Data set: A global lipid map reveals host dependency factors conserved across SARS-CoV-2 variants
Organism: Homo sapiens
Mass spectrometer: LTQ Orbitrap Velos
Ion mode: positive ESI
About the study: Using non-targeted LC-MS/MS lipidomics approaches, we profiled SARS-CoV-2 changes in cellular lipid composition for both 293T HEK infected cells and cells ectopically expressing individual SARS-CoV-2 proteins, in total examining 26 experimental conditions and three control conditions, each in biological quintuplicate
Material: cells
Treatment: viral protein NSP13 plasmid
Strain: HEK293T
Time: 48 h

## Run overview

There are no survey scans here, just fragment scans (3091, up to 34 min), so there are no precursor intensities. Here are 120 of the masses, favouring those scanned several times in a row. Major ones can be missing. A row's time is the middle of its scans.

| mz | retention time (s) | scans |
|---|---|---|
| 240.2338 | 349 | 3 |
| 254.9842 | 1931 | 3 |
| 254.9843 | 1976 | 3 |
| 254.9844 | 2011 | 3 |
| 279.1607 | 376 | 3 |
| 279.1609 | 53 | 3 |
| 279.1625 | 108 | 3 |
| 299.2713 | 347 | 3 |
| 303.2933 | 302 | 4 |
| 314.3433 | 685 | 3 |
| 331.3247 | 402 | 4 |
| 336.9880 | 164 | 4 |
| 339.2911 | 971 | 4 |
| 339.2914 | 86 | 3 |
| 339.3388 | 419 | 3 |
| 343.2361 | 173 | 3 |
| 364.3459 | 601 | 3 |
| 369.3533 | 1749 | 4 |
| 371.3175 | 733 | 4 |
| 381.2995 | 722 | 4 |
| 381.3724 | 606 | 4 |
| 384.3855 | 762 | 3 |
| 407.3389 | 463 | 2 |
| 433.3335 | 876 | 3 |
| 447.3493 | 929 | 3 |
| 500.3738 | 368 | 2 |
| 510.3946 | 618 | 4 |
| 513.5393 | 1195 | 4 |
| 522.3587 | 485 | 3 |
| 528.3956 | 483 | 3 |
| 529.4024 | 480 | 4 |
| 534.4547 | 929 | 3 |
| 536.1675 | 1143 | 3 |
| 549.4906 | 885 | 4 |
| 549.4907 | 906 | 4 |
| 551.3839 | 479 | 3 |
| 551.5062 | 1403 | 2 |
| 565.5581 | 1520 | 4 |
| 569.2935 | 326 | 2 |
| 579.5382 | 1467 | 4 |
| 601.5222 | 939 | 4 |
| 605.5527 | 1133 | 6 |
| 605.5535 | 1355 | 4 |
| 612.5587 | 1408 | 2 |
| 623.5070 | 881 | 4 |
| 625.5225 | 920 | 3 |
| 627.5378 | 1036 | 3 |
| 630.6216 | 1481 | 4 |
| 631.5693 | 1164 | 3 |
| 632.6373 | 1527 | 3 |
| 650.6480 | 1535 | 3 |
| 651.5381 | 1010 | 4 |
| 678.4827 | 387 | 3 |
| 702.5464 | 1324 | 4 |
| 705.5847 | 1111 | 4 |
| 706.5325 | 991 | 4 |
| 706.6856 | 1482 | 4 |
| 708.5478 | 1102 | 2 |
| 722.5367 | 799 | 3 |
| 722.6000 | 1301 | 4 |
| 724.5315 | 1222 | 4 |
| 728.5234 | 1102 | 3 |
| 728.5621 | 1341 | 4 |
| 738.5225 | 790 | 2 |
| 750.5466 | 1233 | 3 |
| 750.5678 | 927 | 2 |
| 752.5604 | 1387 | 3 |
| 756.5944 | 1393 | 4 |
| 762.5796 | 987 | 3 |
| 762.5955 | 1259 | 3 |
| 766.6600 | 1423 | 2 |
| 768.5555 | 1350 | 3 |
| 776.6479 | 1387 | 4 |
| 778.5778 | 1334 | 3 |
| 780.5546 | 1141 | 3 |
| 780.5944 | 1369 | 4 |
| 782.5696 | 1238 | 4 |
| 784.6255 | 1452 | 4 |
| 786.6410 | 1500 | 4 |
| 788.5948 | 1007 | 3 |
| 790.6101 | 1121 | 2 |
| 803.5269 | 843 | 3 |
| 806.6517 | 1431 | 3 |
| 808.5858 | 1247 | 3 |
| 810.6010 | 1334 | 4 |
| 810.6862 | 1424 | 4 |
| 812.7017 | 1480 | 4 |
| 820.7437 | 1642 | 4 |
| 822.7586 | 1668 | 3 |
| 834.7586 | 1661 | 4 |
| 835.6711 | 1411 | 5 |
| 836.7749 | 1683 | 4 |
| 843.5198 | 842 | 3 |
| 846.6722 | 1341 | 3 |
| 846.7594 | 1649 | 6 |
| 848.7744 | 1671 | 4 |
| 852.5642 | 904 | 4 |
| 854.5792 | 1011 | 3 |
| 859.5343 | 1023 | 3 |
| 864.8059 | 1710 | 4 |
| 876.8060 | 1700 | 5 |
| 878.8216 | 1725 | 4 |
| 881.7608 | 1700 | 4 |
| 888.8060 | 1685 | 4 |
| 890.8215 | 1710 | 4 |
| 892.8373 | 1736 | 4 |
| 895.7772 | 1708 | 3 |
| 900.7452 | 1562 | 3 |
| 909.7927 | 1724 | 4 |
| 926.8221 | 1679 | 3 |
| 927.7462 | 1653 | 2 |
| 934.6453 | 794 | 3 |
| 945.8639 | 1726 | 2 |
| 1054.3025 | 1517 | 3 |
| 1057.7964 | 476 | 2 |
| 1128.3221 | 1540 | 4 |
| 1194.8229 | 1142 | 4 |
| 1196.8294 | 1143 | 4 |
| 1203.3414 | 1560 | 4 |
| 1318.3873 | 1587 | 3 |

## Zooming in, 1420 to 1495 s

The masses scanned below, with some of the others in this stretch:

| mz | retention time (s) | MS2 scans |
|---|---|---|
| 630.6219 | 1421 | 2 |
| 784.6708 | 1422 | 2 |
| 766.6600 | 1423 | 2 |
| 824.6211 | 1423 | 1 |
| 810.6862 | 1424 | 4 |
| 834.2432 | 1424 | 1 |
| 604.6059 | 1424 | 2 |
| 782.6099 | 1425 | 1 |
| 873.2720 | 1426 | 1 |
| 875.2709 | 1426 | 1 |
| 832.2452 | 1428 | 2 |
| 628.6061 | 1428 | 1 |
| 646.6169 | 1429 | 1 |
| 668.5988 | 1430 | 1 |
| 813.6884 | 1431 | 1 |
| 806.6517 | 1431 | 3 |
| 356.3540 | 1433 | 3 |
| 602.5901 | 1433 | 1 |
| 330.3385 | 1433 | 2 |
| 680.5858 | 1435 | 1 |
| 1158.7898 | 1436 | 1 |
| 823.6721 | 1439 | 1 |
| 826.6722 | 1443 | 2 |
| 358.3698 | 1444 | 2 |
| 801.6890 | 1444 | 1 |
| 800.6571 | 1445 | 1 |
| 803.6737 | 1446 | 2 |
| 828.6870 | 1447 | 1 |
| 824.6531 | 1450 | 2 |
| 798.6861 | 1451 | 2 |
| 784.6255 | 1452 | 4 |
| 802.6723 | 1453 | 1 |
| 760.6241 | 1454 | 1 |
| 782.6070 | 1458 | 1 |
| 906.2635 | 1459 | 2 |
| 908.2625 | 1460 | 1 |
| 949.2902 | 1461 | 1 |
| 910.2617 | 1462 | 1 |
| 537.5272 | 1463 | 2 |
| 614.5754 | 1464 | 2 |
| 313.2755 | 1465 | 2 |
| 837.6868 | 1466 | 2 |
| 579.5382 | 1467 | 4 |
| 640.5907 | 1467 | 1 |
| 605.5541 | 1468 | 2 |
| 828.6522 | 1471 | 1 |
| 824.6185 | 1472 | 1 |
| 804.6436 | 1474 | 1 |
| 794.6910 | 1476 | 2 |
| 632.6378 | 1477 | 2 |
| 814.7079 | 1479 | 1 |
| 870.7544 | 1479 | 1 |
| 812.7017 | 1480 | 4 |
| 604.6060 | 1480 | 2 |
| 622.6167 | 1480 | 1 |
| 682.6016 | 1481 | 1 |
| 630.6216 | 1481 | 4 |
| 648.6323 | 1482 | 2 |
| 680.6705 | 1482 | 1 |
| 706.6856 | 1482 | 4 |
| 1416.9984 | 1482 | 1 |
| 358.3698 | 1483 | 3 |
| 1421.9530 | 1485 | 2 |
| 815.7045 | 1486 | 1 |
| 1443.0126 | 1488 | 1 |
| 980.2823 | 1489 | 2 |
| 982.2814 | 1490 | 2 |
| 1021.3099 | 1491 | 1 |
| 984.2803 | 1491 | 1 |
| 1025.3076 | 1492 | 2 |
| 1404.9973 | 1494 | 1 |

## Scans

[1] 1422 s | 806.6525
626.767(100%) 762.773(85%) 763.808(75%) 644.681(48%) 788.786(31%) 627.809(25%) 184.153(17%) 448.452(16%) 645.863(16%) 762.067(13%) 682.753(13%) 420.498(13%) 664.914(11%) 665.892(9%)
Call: Ion formula C46H89NNaO8+; adduct and structure open. Another ion of the same compound would help confirm this.

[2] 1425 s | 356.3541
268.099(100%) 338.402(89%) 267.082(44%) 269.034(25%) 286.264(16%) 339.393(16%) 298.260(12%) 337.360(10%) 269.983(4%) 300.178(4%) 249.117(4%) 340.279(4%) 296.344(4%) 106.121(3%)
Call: Best ion formula, uncertain: C22H46NO2+. Some main peaks are unassigned, so the spectrum may be mixed.

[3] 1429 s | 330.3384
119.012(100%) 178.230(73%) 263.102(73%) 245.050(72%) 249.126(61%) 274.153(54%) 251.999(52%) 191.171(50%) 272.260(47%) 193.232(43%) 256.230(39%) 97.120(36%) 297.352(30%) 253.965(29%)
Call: Best ion formula, uncertain: C20H44NO2+. Some main peaks are unassigned, so the spectrum may be mixed.

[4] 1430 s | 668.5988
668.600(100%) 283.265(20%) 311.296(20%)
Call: Likely the lipid Cer 42:3;O2 (C42H79NO3, [M+Na]+). Another ion of the same compound would help confirm this.
Peak formulas, by exact mass:
m/z 668.600 precursor
m/z 311.296 C20H39O2+
m/z 283.265 C18H35O2+

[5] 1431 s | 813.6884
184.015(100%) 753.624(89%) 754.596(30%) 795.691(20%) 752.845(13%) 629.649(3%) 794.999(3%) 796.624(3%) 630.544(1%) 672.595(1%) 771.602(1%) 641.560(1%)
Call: Ion formula C47H94N2O6P+; adduct and structure open. A better scan would help confirm this.

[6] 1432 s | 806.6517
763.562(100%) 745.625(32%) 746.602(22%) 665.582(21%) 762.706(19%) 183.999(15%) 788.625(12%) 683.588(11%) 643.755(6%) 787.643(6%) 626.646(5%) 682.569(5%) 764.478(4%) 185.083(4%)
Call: Best ion formula, uncertain: C46H89NNaO8+. Another ion of the same compound would help confirm this.

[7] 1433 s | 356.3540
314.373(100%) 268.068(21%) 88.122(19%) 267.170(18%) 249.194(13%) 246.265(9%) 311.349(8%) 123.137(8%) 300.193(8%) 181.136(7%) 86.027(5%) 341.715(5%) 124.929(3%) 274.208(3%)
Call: Best ion formula, uncertain: C22H46NO2+. Some main peaks are unassigned, so the spectrum may be mixed.

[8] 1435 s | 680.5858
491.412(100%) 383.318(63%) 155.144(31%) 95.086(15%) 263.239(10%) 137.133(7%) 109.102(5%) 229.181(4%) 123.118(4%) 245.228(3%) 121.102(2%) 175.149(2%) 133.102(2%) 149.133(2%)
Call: Lipid: TG 38:2 (C41H74O6, [M+NH4]+). Only the total of carbons and double bonds is known.
Peak formulas, by exact mass:
m/z 491.412 C31H55O4+
m/z 383.318 C23H43O4+
m/z 263.239 C18H31O+
m/z 229.181 C13H25O3+
m/z 155.144 C10H19O+
m/z 137.133 C10H17+
m/z 109.102 C8H13+
m/z 95.086 C7H11+

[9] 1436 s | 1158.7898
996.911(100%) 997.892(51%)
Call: Best ion formula, uncertain: C60H113NNaO18+. Another ion of the same compound would help confirm this.

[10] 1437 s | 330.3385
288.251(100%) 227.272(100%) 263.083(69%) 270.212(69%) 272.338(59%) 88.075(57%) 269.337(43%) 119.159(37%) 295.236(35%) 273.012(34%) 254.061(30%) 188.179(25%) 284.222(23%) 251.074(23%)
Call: Best ion formula, uncertain: C20H44NO2+. Some main peaks are unassigned, so the spectrum may be mixed.

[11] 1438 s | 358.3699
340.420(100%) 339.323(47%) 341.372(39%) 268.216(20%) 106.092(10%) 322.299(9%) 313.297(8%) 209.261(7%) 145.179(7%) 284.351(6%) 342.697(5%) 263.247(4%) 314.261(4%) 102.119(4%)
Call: Best ion formula, uncertain: C22H48NO2+.

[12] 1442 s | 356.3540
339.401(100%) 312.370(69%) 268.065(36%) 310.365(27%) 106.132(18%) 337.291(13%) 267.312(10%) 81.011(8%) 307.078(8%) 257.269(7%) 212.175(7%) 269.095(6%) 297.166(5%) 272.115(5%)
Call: Best ion formula, uncertain: C22H46NO2+. Some main peaks are unassigned, so the spectrum may be mixed.

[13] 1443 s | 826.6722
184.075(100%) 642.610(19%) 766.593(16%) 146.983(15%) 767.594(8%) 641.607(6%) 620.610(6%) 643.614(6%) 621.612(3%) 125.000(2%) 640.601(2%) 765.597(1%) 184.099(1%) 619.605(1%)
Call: C48H93NO7P+; most likely C48H92NO7P as [M+H]+. No structure assigned. Likely class: Glycerophospholipids.
Peak formulas, by exact mass:
m/z 766.593 C45H83O7P+•
m/z 641.607 C47H77+
m/z 184.075 C5H15NO4P+

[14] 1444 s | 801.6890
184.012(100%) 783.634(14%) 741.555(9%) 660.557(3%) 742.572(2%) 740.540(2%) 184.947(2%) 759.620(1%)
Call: Ion formula C46H94N2O6P+; adduct and structure open. A better scan would help confirm this.

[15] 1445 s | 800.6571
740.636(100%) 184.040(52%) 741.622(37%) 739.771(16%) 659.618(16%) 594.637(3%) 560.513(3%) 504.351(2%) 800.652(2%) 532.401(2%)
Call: Likely the lipid PC O-38:2 (C46H90NO7P, [M+H]+). A better scan would help confirm this.
Peak formulas, by exact mass:
m/z 800.652 precursor
m/z 741.622 C44H86O6P+ (loss of C2H5NO)
m/z 740.636 C44H87NO5P+ (loss of C2H4O2)
m/z 184.040 C11H6NO2+

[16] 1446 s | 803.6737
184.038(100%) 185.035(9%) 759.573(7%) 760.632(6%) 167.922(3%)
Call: A weak lead: PC O-38:1, C46H92NO7P, [M+H]+. The selected precursor is its M+1 isotope peak.

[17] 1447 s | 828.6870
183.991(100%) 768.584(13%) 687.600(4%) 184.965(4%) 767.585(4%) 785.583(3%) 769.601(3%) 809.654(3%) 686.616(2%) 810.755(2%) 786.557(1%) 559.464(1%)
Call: Best ion formula, uncertain: C48H95NO7P+. A better scan would help confirm this.

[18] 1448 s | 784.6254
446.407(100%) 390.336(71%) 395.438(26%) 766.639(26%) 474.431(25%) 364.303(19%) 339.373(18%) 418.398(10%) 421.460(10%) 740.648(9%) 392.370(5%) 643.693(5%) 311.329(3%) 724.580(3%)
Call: Likely the lipid PE 40:1 (C45H88NO8P, [M+H-H2O]+).

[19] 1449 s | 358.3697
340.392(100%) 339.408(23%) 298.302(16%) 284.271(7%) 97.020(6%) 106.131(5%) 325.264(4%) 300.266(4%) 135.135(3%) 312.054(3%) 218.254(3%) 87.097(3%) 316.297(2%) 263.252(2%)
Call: Best ion formula, uncertain: C22H48NO2+. Some main peaks are unassigned, so the spectrum may be mixed.

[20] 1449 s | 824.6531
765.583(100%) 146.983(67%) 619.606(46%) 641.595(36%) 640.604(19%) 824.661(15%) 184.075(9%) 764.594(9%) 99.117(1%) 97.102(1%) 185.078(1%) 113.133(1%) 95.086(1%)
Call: Best ion formula, uncertain: C46H92NNaO7P+. Likely class: Glycerophospholipids.
Peak formulas, by exact mass:
m/z 824.661 precursor
m/z 765.583 C43H83NaO7P+ (loss of C3H9N)
m/z 764.594 C43H84NNaO6P+ (loss of C3H8O)
m/z 619.606 C41H79O3+
m/z 146.983 C2H5NaO4P+

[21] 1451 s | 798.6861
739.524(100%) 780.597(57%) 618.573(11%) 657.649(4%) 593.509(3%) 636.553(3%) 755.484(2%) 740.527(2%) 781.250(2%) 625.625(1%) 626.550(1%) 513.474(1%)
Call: Best ion formula, uncertain: C47H92NO8+. A better scan would help confirm this. Some main peaks are unassigned, so the spectrum may be mixed.

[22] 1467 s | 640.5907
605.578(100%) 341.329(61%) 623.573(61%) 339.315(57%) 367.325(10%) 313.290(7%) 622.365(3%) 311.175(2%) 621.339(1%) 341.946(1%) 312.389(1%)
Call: Best ion formula, uncertain: C39H78NO5+.
Peak formulas, by exact mass:
m/z 313.290 C23H37+

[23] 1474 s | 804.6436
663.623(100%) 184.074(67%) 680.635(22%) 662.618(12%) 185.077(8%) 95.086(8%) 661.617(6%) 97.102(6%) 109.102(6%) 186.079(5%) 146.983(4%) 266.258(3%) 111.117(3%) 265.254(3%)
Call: Losses from the precursor: C2H8NO4P to 663.623. By mass alone: 109.102 C8H13+, 97.102 C7H13+, 95.086 C7H11+. No formula scored well. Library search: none.

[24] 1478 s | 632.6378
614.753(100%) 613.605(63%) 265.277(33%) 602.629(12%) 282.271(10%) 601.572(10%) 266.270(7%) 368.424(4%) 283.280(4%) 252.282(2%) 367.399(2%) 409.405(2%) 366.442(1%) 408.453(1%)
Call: Ion formula C42H82NO2+; adduct and structure open. A better scan would help confirm this. Some main peaks are unassigned, so the spectrum may be mixed.

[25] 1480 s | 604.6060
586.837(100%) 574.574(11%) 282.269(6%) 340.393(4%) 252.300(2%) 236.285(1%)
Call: Ion formula C40H78NO2+; adduct and structure open. A better scan would help confirm this. Some main peaks are unassigned, so the spectrum may be mixed.

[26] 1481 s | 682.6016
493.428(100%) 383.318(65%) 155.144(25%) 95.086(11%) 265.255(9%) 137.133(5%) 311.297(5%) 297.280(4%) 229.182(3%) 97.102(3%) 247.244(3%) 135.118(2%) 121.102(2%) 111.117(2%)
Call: Level 3: TG 38:1 | C41H76O6 | [M+NH4]+.
Peak formulas, by exact mass:
m/z 493.428 C31H57O4+
m/z 383.318 C23H43O4+
m/z 311.297 C20H39O2+
m/z 297.280 C19H37O2+
m/z 265.255 C18H33O+
m/z 155.144 C10H19O+
m/z 137.133 C10H17+
m/z 95.086 C7H11+

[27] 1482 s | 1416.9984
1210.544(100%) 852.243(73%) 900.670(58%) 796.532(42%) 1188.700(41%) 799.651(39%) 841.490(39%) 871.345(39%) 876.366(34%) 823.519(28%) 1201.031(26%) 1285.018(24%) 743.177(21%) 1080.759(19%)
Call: Best ion formula, uncertain: C77H144NO17P2+.

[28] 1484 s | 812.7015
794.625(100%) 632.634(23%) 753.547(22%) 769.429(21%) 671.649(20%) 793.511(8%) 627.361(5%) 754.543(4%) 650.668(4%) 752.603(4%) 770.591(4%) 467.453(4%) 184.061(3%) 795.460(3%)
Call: Best ion formula, uncertain: C48H94NO8+. Some main peaks are unassigned, so the spectrum may be mixed.

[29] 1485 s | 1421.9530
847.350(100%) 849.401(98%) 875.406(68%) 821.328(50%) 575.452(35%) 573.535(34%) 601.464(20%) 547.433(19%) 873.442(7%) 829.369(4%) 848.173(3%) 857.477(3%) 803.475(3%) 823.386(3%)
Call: Best ion formula, uncertain: C77H140NaO17P2+. Another ion of the same compound would help confirm this. Some main peaks are unassigned, so the spectrum may be mixed.

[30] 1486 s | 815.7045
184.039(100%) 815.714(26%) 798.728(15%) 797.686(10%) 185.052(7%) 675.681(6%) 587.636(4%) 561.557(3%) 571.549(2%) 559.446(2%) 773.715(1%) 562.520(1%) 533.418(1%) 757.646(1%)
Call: Likely the lipid SM 42:1;O2 (C47H95N2O6P, [M+H]+).
Peak formulas, by exact mass:
m/z 815.714 precursor
m/z 675.681 C44H87N2O2+
m/z 184.039 C4H11NO5P+

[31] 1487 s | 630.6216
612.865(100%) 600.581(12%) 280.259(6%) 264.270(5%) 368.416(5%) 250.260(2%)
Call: Ion formula C42H80NO2+; adduct and structure open. A better scan would help confirm this. Some main peaks are unassigned, so the spectrum may be mixed.

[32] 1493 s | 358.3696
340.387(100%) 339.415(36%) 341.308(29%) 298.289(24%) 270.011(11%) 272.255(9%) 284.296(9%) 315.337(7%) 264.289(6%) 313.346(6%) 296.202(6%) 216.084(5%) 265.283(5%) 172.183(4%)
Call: Best ion formula, uncertain: C22H48NO2+.

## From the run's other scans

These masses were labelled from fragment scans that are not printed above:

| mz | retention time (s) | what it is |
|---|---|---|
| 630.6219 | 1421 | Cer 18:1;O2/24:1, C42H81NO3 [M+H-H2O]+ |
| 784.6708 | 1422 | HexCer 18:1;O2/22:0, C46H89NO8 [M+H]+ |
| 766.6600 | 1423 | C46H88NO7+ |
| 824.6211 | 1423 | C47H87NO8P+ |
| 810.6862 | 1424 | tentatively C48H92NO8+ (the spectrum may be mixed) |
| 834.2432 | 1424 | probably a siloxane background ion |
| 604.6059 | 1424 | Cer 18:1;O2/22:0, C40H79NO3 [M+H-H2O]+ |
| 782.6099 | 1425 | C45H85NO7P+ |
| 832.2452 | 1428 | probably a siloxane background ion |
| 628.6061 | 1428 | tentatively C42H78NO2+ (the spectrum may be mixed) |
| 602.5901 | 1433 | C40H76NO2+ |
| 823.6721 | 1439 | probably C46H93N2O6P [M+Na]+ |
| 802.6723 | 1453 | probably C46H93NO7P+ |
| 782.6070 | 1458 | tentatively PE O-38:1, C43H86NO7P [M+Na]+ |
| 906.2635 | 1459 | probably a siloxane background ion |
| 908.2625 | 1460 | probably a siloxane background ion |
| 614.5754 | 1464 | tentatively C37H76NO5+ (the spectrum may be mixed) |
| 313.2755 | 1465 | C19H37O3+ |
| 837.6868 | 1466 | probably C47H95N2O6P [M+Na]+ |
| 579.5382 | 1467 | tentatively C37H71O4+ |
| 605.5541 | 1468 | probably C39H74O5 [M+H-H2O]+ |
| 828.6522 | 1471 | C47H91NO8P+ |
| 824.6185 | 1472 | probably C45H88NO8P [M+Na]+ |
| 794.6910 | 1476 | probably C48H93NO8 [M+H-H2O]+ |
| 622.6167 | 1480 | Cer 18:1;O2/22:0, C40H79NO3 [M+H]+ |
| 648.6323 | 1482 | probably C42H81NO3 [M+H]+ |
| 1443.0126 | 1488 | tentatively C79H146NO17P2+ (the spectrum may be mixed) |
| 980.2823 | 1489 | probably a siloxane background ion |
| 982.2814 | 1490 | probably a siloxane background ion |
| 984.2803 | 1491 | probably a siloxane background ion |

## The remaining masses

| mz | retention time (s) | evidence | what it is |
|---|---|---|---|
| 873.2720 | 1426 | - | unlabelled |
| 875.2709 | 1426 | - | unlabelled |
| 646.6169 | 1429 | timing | probably [M+H]+ of the molecule that gives 668.5988 (likely Cer 42:3;O2) |
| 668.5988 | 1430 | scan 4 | likely Cer 42:3;O2, C42H79NO3 [M+Na]+ |
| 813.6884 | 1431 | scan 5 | probably C47H94N2O6P+ |
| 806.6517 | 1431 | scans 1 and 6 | probably C46H89NNaO8+ |
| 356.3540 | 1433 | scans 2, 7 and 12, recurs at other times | tentatively C22H46NO2+ (the spectrum may be mixed) (perhaps background, or a peak's tail) |
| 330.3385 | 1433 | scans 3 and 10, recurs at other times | tentatively C20H44NO2+ (the spectrum may be mixed) (perhaps background, or a peak's tail) |
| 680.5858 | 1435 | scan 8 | TG 38:2, C41H74O6 [M+NH4]+ |
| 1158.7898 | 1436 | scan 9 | tentatively C60H113NNaO18+ |
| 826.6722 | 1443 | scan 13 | probably C48H92NO7P [M+H]+ |
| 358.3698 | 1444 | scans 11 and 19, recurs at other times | tentatively C22H48NO2+ (perhaps background, or a peak's tail) |
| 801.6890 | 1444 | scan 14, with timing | probably [M+H]+ of the molecule that gives 823.6721 (C46H93N2O6P) |
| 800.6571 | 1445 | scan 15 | likely PC O-38:2, C46H90NO7P [M+H]+ |
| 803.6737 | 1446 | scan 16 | perhaps an isotope peak of C46H93NO7P+ |
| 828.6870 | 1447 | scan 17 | tentatively C48H95NO7P+ |
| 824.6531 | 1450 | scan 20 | tentatively C46H92NNaO7P+ |
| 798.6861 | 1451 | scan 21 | tentatively C47H92NO8+ (the spectrum may be mixed) |
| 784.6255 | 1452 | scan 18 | likely PE 40:1, C45H88NO8P [M+H-H2O]+ |
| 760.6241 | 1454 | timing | probably [M+H]+ of the molecule that gives 782.6070 (tentatively PE O-38:1) |
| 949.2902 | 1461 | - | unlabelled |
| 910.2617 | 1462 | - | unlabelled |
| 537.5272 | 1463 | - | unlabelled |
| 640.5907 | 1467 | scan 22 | tentatively C39H78NO5+ |
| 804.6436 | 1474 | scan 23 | unlabelled |
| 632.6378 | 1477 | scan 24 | probably C42H82NO2+ (the spectrum may be mixed) |
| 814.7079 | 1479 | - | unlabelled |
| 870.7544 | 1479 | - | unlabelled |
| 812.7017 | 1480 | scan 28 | tentatively C48H94NO8+ (the spectrum may be mixed) |
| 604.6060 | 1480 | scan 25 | probably C40H78NO2+ (the spectrum may be mixed) |
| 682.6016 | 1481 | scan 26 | TG 38:1, C41H76O6 [M+NH4]+ |
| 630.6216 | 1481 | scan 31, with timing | probably [M+H-H2O]+ of the molecule that gives 648.6323 (C42H81NO3) |
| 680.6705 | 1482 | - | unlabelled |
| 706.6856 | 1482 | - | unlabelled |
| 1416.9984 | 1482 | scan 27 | tentatively C77H144NO17P2+ |
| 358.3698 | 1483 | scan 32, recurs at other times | tentatively C22H48NO2+ (perhaps background, or a peak's tail) |
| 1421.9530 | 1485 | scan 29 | tentatively C77H140NaO17P2+ (the spectrum may be mixed) |
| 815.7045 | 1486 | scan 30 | likely SM 42:1;O2, C47H95N2O6P [M+H]+ |
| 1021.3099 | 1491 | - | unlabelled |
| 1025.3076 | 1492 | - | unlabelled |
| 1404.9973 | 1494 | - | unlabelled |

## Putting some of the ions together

- At 1430 s, 2 masses probably come from one molecule, likely Cer 42:3;O2 (C42H79NO3): 668.5988 [M+Na]+ and 646.6169 [M+H]+.
- At 1439 s, 2 masses probably come from one molecule, C46H93N2O6P: 823.6721 [M+Na]+ and 801.6890 [M+H]+.
- At 1458 s, 2 masses probably come from one molecule, tentatively PE O-38:1 (C43H86NO7P): 782.6070 [M+Na]+ and 760.6241 [M+H]+.
- At 1482 s, 2 masses probably come from one molecule, C42H81NO3: 648.6323 [M+H]+ and 630.6216 [M+H-H2O]+.